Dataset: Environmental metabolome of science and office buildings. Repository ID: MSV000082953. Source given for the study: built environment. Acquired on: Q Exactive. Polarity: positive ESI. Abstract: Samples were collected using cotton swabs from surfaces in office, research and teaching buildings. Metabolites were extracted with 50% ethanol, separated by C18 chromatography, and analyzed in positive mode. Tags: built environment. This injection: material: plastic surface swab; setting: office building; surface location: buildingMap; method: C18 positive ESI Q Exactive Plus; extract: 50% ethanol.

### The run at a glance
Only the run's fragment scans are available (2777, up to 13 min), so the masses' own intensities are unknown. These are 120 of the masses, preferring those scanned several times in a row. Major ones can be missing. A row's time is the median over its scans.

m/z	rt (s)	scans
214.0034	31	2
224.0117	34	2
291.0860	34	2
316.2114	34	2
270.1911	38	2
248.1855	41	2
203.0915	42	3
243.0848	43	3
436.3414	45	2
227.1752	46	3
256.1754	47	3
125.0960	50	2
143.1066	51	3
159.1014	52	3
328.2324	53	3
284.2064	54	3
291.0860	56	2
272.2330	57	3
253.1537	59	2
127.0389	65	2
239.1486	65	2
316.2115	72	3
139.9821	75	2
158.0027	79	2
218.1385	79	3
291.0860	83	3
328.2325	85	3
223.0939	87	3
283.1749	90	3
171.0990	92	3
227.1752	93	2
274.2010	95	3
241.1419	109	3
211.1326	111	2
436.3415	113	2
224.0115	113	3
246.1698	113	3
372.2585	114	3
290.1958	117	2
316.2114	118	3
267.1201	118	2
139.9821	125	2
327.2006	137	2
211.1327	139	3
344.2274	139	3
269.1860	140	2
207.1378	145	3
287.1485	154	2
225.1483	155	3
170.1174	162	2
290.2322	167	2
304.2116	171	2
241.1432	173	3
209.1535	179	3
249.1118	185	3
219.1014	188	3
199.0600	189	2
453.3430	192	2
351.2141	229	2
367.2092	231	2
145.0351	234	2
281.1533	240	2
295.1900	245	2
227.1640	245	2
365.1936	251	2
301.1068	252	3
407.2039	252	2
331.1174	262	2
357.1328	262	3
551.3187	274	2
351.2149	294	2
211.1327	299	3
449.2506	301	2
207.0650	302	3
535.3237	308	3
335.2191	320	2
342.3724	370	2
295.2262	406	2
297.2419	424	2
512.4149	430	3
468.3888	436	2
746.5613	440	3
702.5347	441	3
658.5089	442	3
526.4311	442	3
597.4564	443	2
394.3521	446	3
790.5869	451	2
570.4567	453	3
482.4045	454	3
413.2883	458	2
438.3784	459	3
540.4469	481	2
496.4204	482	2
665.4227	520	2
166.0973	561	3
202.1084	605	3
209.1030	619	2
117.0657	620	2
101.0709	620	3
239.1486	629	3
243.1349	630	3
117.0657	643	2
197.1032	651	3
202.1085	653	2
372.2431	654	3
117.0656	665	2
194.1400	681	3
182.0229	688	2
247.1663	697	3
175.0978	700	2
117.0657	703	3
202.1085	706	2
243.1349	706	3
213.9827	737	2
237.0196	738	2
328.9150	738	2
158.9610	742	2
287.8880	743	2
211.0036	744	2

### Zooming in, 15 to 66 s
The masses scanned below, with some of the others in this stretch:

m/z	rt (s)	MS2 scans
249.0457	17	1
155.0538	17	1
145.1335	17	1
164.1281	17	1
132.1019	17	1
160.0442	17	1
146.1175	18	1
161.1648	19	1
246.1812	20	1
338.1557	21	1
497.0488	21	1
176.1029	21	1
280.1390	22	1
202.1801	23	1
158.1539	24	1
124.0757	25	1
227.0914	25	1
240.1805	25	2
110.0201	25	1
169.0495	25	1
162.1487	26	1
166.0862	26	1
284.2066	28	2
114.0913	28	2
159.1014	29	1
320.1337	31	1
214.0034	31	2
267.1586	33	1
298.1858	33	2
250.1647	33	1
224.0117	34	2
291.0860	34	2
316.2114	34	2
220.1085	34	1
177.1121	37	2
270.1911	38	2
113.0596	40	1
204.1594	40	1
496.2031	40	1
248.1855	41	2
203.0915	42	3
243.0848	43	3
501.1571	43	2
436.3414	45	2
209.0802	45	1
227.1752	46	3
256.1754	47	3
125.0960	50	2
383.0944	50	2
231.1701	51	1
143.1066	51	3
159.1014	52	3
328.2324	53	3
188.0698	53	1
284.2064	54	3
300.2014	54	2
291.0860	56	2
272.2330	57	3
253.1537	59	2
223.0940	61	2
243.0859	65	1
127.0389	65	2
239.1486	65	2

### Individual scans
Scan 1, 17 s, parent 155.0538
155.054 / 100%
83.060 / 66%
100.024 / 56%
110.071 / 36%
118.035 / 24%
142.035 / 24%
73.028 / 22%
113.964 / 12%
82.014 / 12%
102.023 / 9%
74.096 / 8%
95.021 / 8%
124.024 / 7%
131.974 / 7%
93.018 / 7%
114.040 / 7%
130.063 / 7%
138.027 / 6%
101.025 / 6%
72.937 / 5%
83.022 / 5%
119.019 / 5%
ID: C3H8N4NaO2+; most likely C3H8N4O2 as [M+Na]+. No structure assigned.

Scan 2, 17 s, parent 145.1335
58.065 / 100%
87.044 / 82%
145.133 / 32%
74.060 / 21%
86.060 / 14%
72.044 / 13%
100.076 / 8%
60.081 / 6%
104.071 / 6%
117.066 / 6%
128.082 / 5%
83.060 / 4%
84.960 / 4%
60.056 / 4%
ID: Composition C7H17N2O+; not identified further. (p = 0.98).
Fragment ions: 58.065: C3H8N+ | 60.081: C3H10N+ | 72.044: C3H6NO+ | 74.060: C3H8NO+ | 83.060: C4H7N2+ | 86.060: C4H8NO+ | 100.076: C5H10NO+ | 145.133: precursor

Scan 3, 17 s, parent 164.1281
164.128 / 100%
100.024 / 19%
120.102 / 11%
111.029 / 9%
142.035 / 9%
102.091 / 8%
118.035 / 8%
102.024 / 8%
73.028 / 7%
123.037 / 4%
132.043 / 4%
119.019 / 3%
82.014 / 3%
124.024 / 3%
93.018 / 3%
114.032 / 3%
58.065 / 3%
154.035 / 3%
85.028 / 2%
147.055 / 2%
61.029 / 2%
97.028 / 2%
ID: Ion formula probably C7H18NO3+.

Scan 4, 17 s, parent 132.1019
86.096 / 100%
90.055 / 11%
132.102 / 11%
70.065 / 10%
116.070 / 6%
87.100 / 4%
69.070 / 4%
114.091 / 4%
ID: Composition C6H14NO2+; not identified further. (p = 1.00). Class: Carboxylic acids and derivatives.
Fragment ions: 69.070: C5H9+ | 70.065: C4H8N+ | 86.096: C5H12N+ | 90.055: C3H8NO2+ | 114.091: C6H12NO+ | 116.070: C5H10NO2+ | 132.102: precursor

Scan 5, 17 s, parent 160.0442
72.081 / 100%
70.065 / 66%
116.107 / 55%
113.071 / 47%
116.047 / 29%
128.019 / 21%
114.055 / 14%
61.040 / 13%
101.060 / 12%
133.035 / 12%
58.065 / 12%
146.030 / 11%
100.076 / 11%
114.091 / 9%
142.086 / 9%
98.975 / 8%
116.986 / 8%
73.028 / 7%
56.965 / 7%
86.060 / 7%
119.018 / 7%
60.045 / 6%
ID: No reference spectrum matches. No confident formula. Precursor loses CH4O to 128.019. Fragments with one fitting formula: 114.055 C5H8NO2+, 101.060 C5H9O2+, 100.076 C5H10NO+, 86.060 C4H8NO+, 73.028 C3H5O2+, 72.081 C4H10N+, 70.065 C4H8N+, 60.045 C2H6NO+, 58.065 C3H8N+.

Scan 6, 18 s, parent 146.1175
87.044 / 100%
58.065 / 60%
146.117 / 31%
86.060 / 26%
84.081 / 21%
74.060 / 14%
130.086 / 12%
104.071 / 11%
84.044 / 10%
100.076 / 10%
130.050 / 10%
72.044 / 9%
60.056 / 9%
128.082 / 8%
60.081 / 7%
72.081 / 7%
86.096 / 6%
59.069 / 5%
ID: Composition C7H16NO2+; not identified further. (p = 1.00).
Fragment ions: 58.065: C3H8N+ | 60.081: C3H10N+ | 72.044: C3H6NO+ | 72.081: C4H10N+ | 74.060: C3H8NO+ | 84.044: C4H6NO+ | 84.081: C5H10N+ | 86.060: C4H8NO+ | 86.096: C5H12N+ | 87.044: C4H7O2+ | 100.076: C5H10NO+ | 104.071: C4H10NO2+ | 130.086: C6H12NO2+ | 146.117: precursor

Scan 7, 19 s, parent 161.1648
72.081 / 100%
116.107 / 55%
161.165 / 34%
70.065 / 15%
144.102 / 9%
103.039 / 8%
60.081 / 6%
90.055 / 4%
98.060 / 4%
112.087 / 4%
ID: [M+H]+ of C8H20N2O; best candidate, uncertain: 2-[2-(dimethylamino)ethoxy]-N,N-dimethylethanamine, CN(C)CCOCCN(C)C. (p = 0.63). Class: Organonitrogen compounds.
Ranked candidates for C8H20N2O [M+H]+: 2-[2-(dimethylamino)ethoxy]-N,N-dimethylethanamine, CN(C)CCOCCN(C)C: 63% | not listed: 37%
Fragment ions: 60.081: C3H10N+ | 70.065: C4H8N+ | 72.081: C4H10N+ | 116.107: C6H14NO+ | 161.165: precursor

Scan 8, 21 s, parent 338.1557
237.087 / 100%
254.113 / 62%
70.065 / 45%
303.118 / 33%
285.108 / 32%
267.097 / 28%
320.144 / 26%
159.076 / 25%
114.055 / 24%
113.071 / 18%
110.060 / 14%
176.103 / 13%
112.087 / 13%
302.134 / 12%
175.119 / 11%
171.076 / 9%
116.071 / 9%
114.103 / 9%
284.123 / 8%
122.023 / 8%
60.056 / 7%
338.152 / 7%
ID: C12H24N3O8+; most likely C12H23N3O8 as [M+H]+. No structure assigned. (p = 0.98).
Ranked candidates for C12H23N3O8 [M+H]+: NC(=O)NCCCC(NCC(=O)C(O)C(O)C(O)CO)C(=O)O (in silico): 12% | NC(=O)NCCCC(NCC1(O)OC(CO)C(O)C1O)C(=O)O (in silico): 3% | not listed: 85%
Fragment ions: 70.065: C4H8N+ | 110.060: C6H8NO+ | 112.087: C5H10N3+ | 113.071: C5H9N2O+ | 114.055: C5H8NO2+ | 114.103: C5H12N3+ | 116.071: C5H10NO2+ | 122.023: C6H4NO2+ | 159.076: C6H11N2O3+ | 171.076: C7H11N2O3+ | 176.103: C6H14N3O3+ | 237.087: C11H13N2O4+ | 254.113: C11H16N3O4+ | 267.097: C12H15N2O5+ | 284.123: C12H18N3O5+ | 285.108: C12H17N2O6+ | 302.134: C12H20N3O6+ | 303.118: C12H19N2O7+ | 320.144: C12H22N3O7+ | 338.152: precursor

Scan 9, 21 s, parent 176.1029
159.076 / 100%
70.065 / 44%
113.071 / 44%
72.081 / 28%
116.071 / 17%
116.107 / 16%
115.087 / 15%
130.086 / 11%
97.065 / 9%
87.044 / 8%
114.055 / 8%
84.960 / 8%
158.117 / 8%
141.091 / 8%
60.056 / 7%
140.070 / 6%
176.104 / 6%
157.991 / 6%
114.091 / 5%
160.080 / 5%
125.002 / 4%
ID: Tentative: Citrulline (C6H13N3O3, [M+H]+), C(=O)(O)C(N)CCCNC(N)=O, or a close isomer. Class: Organic acids and derivatives / Carboxylic acids and derivatives.
Fragment ions: 70.065: C4H8N+ | 113.071: C5H9N2O+ | 114.055: C5H8NO2+ | 115.087: C5H11N2O+ | 116.071: C5H10NO2+ | 159.076: C6H11N2O3+ | 176.104: precursor

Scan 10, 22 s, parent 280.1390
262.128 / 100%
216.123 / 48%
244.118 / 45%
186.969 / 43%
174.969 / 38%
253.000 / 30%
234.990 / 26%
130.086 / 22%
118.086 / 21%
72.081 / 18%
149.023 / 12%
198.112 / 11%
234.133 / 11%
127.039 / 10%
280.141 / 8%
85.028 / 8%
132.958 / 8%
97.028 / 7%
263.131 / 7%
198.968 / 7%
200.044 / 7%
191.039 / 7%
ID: C11H22NO7+; most likely C11H21NO7 as [M+H]+. No structure assigned. (p = 0.94). Class: Carboxylic acids and derivatives.
Ranked candidates for C11H21NO7 [M+H]+: N-(1-Deoxy-1-fructosyl)valine, CC(C)C(NCC1(O)OC(CO)C(O)C1O)C(=O)O: 15% | CC(C)C(NCC(=O)C(O)C(O)C(O)CO)C(=O)O: 8% | N-(1-deoxy-fructopyranos-1-yl)-valine betaine, CC(C)C(NCC1(O)OCC(O)C(O)C1O)C(=O)O: 7% | not listed: 70%
Fragment ions: 72.081: C4H10N+ | 85.028: C4H5O2+ | 97.028: C5H5O2+ | 118.086: C5H12NO2+ | 127.039: C6H7O3+ | 130.086: C6H12NO2+ | 149.023: C8H5O3+ | 198.112: C10H16NO3+ | 216.123: C10H18NO4+ | 234.133: C10H20NO5+ | 244.118: C11H18NO5+ | 262.128: C11H20NO6+ | 280.141: precursor

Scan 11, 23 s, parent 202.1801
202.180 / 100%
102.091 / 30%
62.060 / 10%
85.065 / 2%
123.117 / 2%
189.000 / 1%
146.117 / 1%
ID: [M+H]+, C11H23NO2, N1(CCO)C(C)(C)CC(O)CC1(C)C, 4-Hydroxy-1-(2-hydroxyethyl)-2,2,6,6-tetramethylpiperidine [level 2].
Fragment ions: 62.060: C2H8NO+ | 85.065: C5H9O+ | 102.091: C5H12NO+ | 123.117: C9H15+ | 146.117: C7H16NO2+ | 202.180: precursor

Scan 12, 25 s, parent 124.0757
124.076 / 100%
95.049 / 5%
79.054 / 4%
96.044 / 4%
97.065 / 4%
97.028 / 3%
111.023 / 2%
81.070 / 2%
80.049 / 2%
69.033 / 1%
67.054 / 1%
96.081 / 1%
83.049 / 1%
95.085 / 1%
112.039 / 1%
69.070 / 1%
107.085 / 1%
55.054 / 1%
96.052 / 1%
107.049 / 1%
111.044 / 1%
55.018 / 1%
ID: Composition C7H10NO+; not identified further. (p = 0.97).
Fragment ions: 55.018: C3H3O+ | 55.054: C4H7+ | 67.054: C5H7+ | 69.033: C4H5O+ | 69.070: C5H9+ | 79.054: C6H7+ | 80.049: C5H6N+ | 81.070: C6H9+ | 83.049: C5H7O+ | 95.049: C6H7O+ | 96.044: C5H6NO+ | 96.081: C6H10N+ | 97.065: C6H9O+ | 107.049: C7H7O+ | 124.076: precursor

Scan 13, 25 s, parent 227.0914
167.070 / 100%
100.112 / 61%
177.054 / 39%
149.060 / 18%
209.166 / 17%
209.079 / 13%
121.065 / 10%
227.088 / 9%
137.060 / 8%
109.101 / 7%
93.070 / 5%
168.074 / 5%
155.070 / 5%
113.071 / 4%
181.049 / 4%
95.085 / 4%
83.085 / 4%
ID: C11H15O5+; most likely C11H14O5 as [M+H]+. No structure assigned. (p = 0.96).
Fragment ions: 83.085: C6H11+ | 93.070: C7H9+ | 95.085: C7H11+ | 109.101: C8H13+ | 121.065: C8H9O+ | 137.060: C8H9O2+ | 149.060: C9H9O2+ | 155.070: C8H11O3+ | 167.070: C9H11O3+ | 177.054: C10H9O3+ | 181.049: C9H9O4+

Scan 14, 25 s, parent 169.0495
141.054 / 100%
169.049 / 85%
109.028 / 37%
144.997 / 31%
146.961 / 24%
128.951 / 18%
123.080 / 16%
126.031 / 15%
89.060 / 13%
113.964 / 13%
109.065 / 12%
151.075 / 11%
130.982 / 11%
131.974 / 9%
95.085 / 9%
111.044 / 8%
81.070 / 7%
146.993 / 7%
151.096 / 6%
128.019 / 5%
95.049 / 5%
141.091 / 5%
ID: C8H9O4+; most likely C8H8O4 as [M+H]+. No structure assigned. (p = 0.94).
Ranked candidates for C8H8O4 [M+H]+: 2,6-Dimethoxyquinone, COC1=CC(=O)C=C(OC)C1=O: 9% | 2,5-dihydroxy-4-methoxybenzaldehyde, COc1cc(O)c(C=O)cc1O: 5% | not listed: 86%
Fragment ions: 81.070: C6H9+ | 95.049: C6H7O+ | 109.028: C6H5O2+ | 111.044: C6H7O2+ | 126.031: C6H6O3+• | 141.054: C7H9O3+ | 169.049: precursor

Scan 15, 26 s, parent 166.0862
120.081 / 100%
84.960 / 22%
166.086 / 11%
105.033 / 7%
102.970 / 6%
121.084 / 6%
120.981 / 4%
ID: Composition C9H12NO2+; not identified further. (p = 1.00). Class: Carboxylic acids and derivatives.
Fragment ions: 105.033: C7H5O+ | 120.081: C8H10N+ | 166.086: precursor

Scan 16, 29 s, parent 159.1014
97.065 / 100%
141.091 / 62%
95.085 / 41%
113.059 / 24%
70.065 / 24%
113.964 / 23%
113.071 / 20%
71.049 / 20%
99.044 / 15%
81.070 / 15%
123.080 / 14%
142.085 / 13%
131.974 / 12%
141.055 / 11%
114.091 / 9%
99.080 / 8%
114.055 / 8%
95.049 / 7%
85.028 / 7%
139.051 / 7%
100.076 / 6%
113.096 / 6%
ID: C8H15O3+ fits the precursor's mass; [M+H]+ of C8H14O3. Structure not assigned.
Fragment ions: 71.049: C4H7O+ | 81.070: C6H9+ | 85.028: C4H5O2+ | 95.049: C6H7O+ | 95.085: C7H11+ | 97.065: C6H9O+ | 99.044: C5H7O2+ | 99.080: C6H11O+ | 113.059: C6H9O2+ | 113.096: C7H13O+ | 123.080: C8H11O+ | 141.091: C8H13O2+

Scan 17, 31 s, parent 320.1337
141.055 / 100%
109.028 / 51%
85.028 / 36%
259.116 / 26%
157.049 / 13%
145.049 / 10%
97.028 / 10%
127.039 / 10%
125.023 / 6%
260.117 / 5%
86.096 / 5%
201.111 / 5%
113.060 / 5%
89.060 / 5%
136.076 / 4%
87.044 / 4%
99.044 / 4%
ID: C13H22NO8+; most likely C13H18O8 as [M+NH4]+. No structure assigned. (p = 0.97). Class: Organooxygen compounds.
Ranked candidates for C13H18O8 [M+NH4]+: Methoxybenzenediol + O-Hex, COc1cc(O)ccc1OC1OC(CO)C(O)C(O)C1O: 26% | COc1cc(O)cc(OC2OC(CO)C(O)C(O)C2O)c1: 13% | Tachioside, COc1cc(OC2OC(CO)C(O)C(O)C2O)ccc1O: 12% | COc1ccc(O)c(OC2OC(CO)C(O)C(O)C2O)c1: 7% | COc1c(O)cccc1OC1OC(CO)C(O)C(O)C1O: 6% | not listed: 36%
Fragment ions: 85.028: C4H5O2+ | 87.044: C4H7O2+ | 89.060: C4H9O2+ | 97.028: C5H5O2+ | 99.044: C5H7O2+ | 109.028: C6H5O2+ | 113.060: C6H9O2+ | 125.023: C6H5O3+ | 127.039: C6H7O3+ | 141.055: C7H9O3+ | 145.049: C6H9O4+ | 157.049: C7H9O4+ | 201.111: C10H17O4+

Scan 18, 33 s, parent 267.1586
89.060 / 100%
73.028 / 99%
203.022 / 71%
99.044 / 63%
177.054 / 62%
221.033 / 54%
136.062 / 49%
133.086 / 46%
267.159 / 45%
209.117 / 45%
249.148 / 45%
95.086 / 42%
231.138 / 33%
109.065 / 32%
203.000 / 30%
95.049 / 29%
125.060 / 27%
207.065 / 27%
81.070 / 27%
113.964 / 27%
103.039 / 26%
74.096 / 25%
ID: C15H23O4+; most likely C15H22O4 as [M+H]+. No structure assigned. (p = 0.94).
Fragment ions: 73.028: C3H5O2+ | 81.070: C6H9+ | 95.049: C6H7O+ | 95.086: C7H11+ | 99.044: C5H7O2+ | 103.039: C4H7O3+ | 109.065: C7H9O+ | 125.060: C7H9O2+ | 209.117: C12H17O3+ | 231.138: C15H19O2+ | 249.148: C15H21O3+ | 267.159: precursor

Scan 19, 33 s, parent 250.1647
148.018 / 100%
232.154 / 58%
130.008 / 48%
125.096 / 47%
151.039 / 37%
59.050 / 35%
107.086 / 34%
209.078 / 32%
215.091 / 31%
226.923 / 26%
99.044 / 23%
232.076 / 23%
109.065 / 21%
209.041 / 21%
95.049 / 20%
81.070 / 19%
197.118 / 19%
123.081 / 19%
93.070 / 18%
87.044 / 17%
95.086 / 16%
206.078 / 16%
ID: Composition C11H24NO5+; not identified further. (p = 0.95).
Fragment ions: 59.050: C3H7O+ | 81.070: C6H9+ | 87.044: C4H7O2+ | 93.070: C7H9+ | 95.049: C6H7O+ | 95.086: C7H11+ | 99.044: C5H7O2+ | 107.086: C8H11+ | 109.065: C7H9O+ | 123.081: C8H11O+ | 125.096: C8H13O+ | 197.118: C11H17O3+ | 232.154: C11H22NO4+

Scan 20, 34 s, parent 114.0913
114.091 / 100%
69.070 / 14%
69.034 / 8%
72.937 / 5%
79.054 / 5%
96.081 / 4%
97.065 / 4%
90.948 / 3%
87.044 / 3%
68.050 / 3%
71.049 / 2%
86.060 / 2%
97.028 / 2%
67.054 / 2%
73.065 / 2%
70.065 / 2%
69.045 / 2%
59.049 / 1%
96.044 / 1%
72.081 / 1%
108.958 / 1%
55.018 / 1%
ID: Composition C6H12NO+; not identified further. (p = 1.00).
Ranked candidates for C6H11NO [M+H]+: Caprolactam, OC1=NCCCCC1: 47% | not listed: 53%
Fragment ions: 55.018: C3H3O+ | 59.049: C3H7O+ | 67.054: C5H7+ | 68.050: C4H6N+ | 69.034: C4H5O+ | 69.070: C5H9+ | 70.065: C4H8N+ | 71.049: C4H7O+ | 72.081: C4H10N+ | 73.065: C4H9O+ | 79.054: C6H7+ | 86.060: C4H8NO+ | 96.081: C6H10N+ | 97.065: C6H9O+ | 114.091: precursor

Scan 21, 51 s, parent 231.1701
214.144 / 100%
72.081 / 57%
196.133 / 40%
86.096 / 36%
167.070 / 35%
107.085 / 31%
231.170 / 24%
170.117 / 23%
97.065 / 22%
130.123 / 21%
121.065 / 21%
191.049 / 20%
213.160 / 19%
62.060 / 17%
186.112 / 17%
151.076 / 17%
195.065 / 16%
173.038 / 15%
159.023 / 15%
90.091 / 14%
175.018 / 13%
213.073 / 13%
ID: Ion formula probably C11H23N2O3+. (p = 0.84).
Ranked candidates for C11H22N2O3 [M+H]+: N'-(2-hydroxyethyl)nonanediamide, NC(=O)CCCCCCCC(=O)NCCO: 9% | NCCCCNC(=O)CCCCCC(=O)O (in silico): 5% | not listed: 86%
Fragment ions: 62.060: C2H8NO+ | 72.081: C4H10N+ | 86.096: C5H12N+ | 90.091: C4H12NO+ | 97.065: C6H9O+ | 107.085: C8H11+ | 121.065: C8H9O+ | 130.123: C7H16NO+ | 170.117: C9H16NO2+ | 186.112: C9H16NO3+ | 196.133: C11H18NO2+ | 213.160: C11H21N2O2+ | 214.144: C11H20NO3+ | 231.170: precursor

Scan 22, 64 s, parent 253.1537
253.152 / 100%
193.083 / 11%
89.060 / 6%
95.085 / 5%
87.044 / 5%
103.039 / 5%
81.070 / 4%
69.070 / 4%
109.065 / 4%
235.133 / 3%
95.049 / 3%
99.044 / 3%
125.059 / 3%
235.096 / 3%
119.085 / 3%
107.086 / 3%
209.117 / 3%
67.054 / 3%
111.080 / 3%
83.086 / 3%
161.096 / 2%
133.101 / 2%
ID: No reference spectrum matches. No confident formula. Fragments with one fitting formula: 133.101 C10H13+, 125.059 C7H9O2+, 119.085 C9H11+, 111.080 C7H11O+, 109.065 C7H9O+, 107.086 C8H11+, 103.039 C4H7O3+, 99.044 C5H7O2+, 95.085 C7H11+, 95.049 C6H7O+, 89.060 C4H9O2+, 87.044 C4H7O2+, 83.086 C6H11+, 81.070 C6H9+, 69.070 C5H9+, 67.054 C5H7+.

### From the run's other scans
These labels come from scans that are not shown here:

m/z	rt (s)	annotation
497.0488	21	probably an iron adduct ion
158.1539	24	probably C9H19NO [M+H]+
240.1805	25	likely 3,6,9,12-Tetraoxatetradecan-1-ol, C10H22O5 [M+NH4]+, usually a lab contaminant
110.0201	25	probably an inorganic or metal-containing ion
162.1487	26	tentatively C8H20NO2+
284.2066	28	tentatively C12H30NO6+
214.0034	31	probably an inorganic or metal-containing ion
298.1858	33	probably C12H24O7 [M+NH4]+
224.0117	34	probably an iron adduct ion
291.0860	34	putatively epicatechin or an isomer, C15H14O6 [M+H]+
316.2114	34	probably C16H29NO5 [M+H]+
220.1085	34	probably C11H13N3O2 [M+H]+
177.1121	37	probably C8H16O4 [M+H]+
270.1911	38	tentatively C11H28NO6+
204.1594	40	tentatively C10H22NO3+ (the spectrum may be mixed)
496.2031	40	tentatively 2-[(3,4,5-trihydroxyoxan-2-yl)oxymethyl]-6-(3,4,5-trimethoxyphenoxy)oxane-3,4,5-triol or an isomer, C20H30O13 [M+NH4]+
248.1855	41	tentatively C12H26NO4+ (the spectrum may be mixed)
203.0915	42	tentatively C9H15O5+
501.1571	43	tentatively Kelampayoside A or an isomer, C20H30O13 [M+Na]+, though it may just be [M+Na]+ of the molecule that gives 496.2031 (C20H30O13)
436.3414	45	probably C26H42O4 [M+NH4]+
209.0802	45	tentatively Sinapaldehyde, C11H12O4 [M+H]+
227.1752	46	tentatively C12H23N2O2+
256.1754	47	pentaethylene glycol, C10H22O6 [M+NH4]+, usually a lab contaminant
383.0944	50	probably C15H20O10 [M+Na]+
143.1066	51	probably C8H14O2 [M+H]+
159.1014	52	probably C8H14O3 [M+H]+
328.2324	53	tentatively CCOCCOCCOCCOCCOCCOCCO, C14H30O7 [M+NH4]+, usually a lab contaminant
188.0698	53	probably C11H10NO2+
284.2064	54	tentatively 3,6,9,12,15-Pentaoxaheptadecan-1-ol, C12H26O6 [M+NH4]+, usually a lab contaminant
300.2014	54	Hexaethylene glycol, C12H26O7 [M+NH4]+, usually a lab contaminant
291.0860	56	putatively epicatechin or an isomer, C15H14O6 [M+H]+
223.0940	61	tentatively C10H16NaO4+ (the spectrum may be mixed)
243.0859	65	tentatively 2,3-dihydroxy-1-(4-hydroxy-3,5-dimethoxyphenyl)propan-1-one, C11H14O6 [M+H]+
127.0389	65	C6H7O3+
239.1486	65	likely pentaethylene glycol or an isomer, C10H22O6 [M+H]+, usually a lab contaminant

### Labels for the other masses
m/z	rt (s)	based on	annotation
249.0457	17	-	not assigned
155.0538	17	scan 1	probably C3H8N4O2 [M+Na]+
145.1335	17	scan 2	C7H17N2O+
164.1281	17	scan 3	tentatively C7H18NO3+
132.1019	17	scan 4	C6H14NO2+
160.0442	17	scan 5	not assigned
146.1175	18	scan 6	C7H16NO2+
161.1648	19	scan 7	tentatively 2-[2-(dimethylamino)ethoxy]-N,N-dimethylethanamine, C8H20N2O [M+H]+, usually a lab contaminant
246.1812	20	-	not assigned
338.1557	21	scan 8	probably C12H23N3O8 [M+H]+
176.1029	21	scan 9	tentatively Citrulline or an isomer, C6H13N3O3 [M+H]+
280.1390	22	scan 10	probably C11H21NO7 [M+H]+
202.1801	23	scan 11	putatively 4-Hydroxy-1-(2-hydroxyethyl)-2,2,6,6-tetramethylpiperidine, C11H23NO2 [M+H]+, usually a lab contaminant
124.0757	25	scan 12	C7H10NO+
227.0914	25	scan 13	probably C11H14O5 [M+H]+
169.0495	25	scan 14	probably C8H8O4 [M+H]+
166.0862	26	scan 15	C9H12NO2+
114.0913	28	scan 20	C6H12NO+
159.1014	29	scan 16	probably C8H14O3 [M+H]+
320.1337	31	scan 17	probably C13H18O8 [M+NH4]+
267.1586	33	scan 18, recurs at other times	probably C15H22O4 [M+H]+ (perhaps background, or a peak's tail)
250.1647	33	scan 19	C11H24NO5+
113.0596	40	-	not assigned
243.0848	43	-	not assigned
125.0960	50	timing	probably [M+H-H2O]+ of the molecule that gives 143.1066 (C8H14O2)
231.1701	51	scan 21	tentatively C11H23N2O3+
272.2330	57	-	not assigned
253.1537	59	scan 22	not assigned

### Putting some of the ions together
- At 51 s, 2 masses probably come from one molecule, C8H14O2: 143.1066 [M+H]+ and 125.0960 [M+H-H2O]+.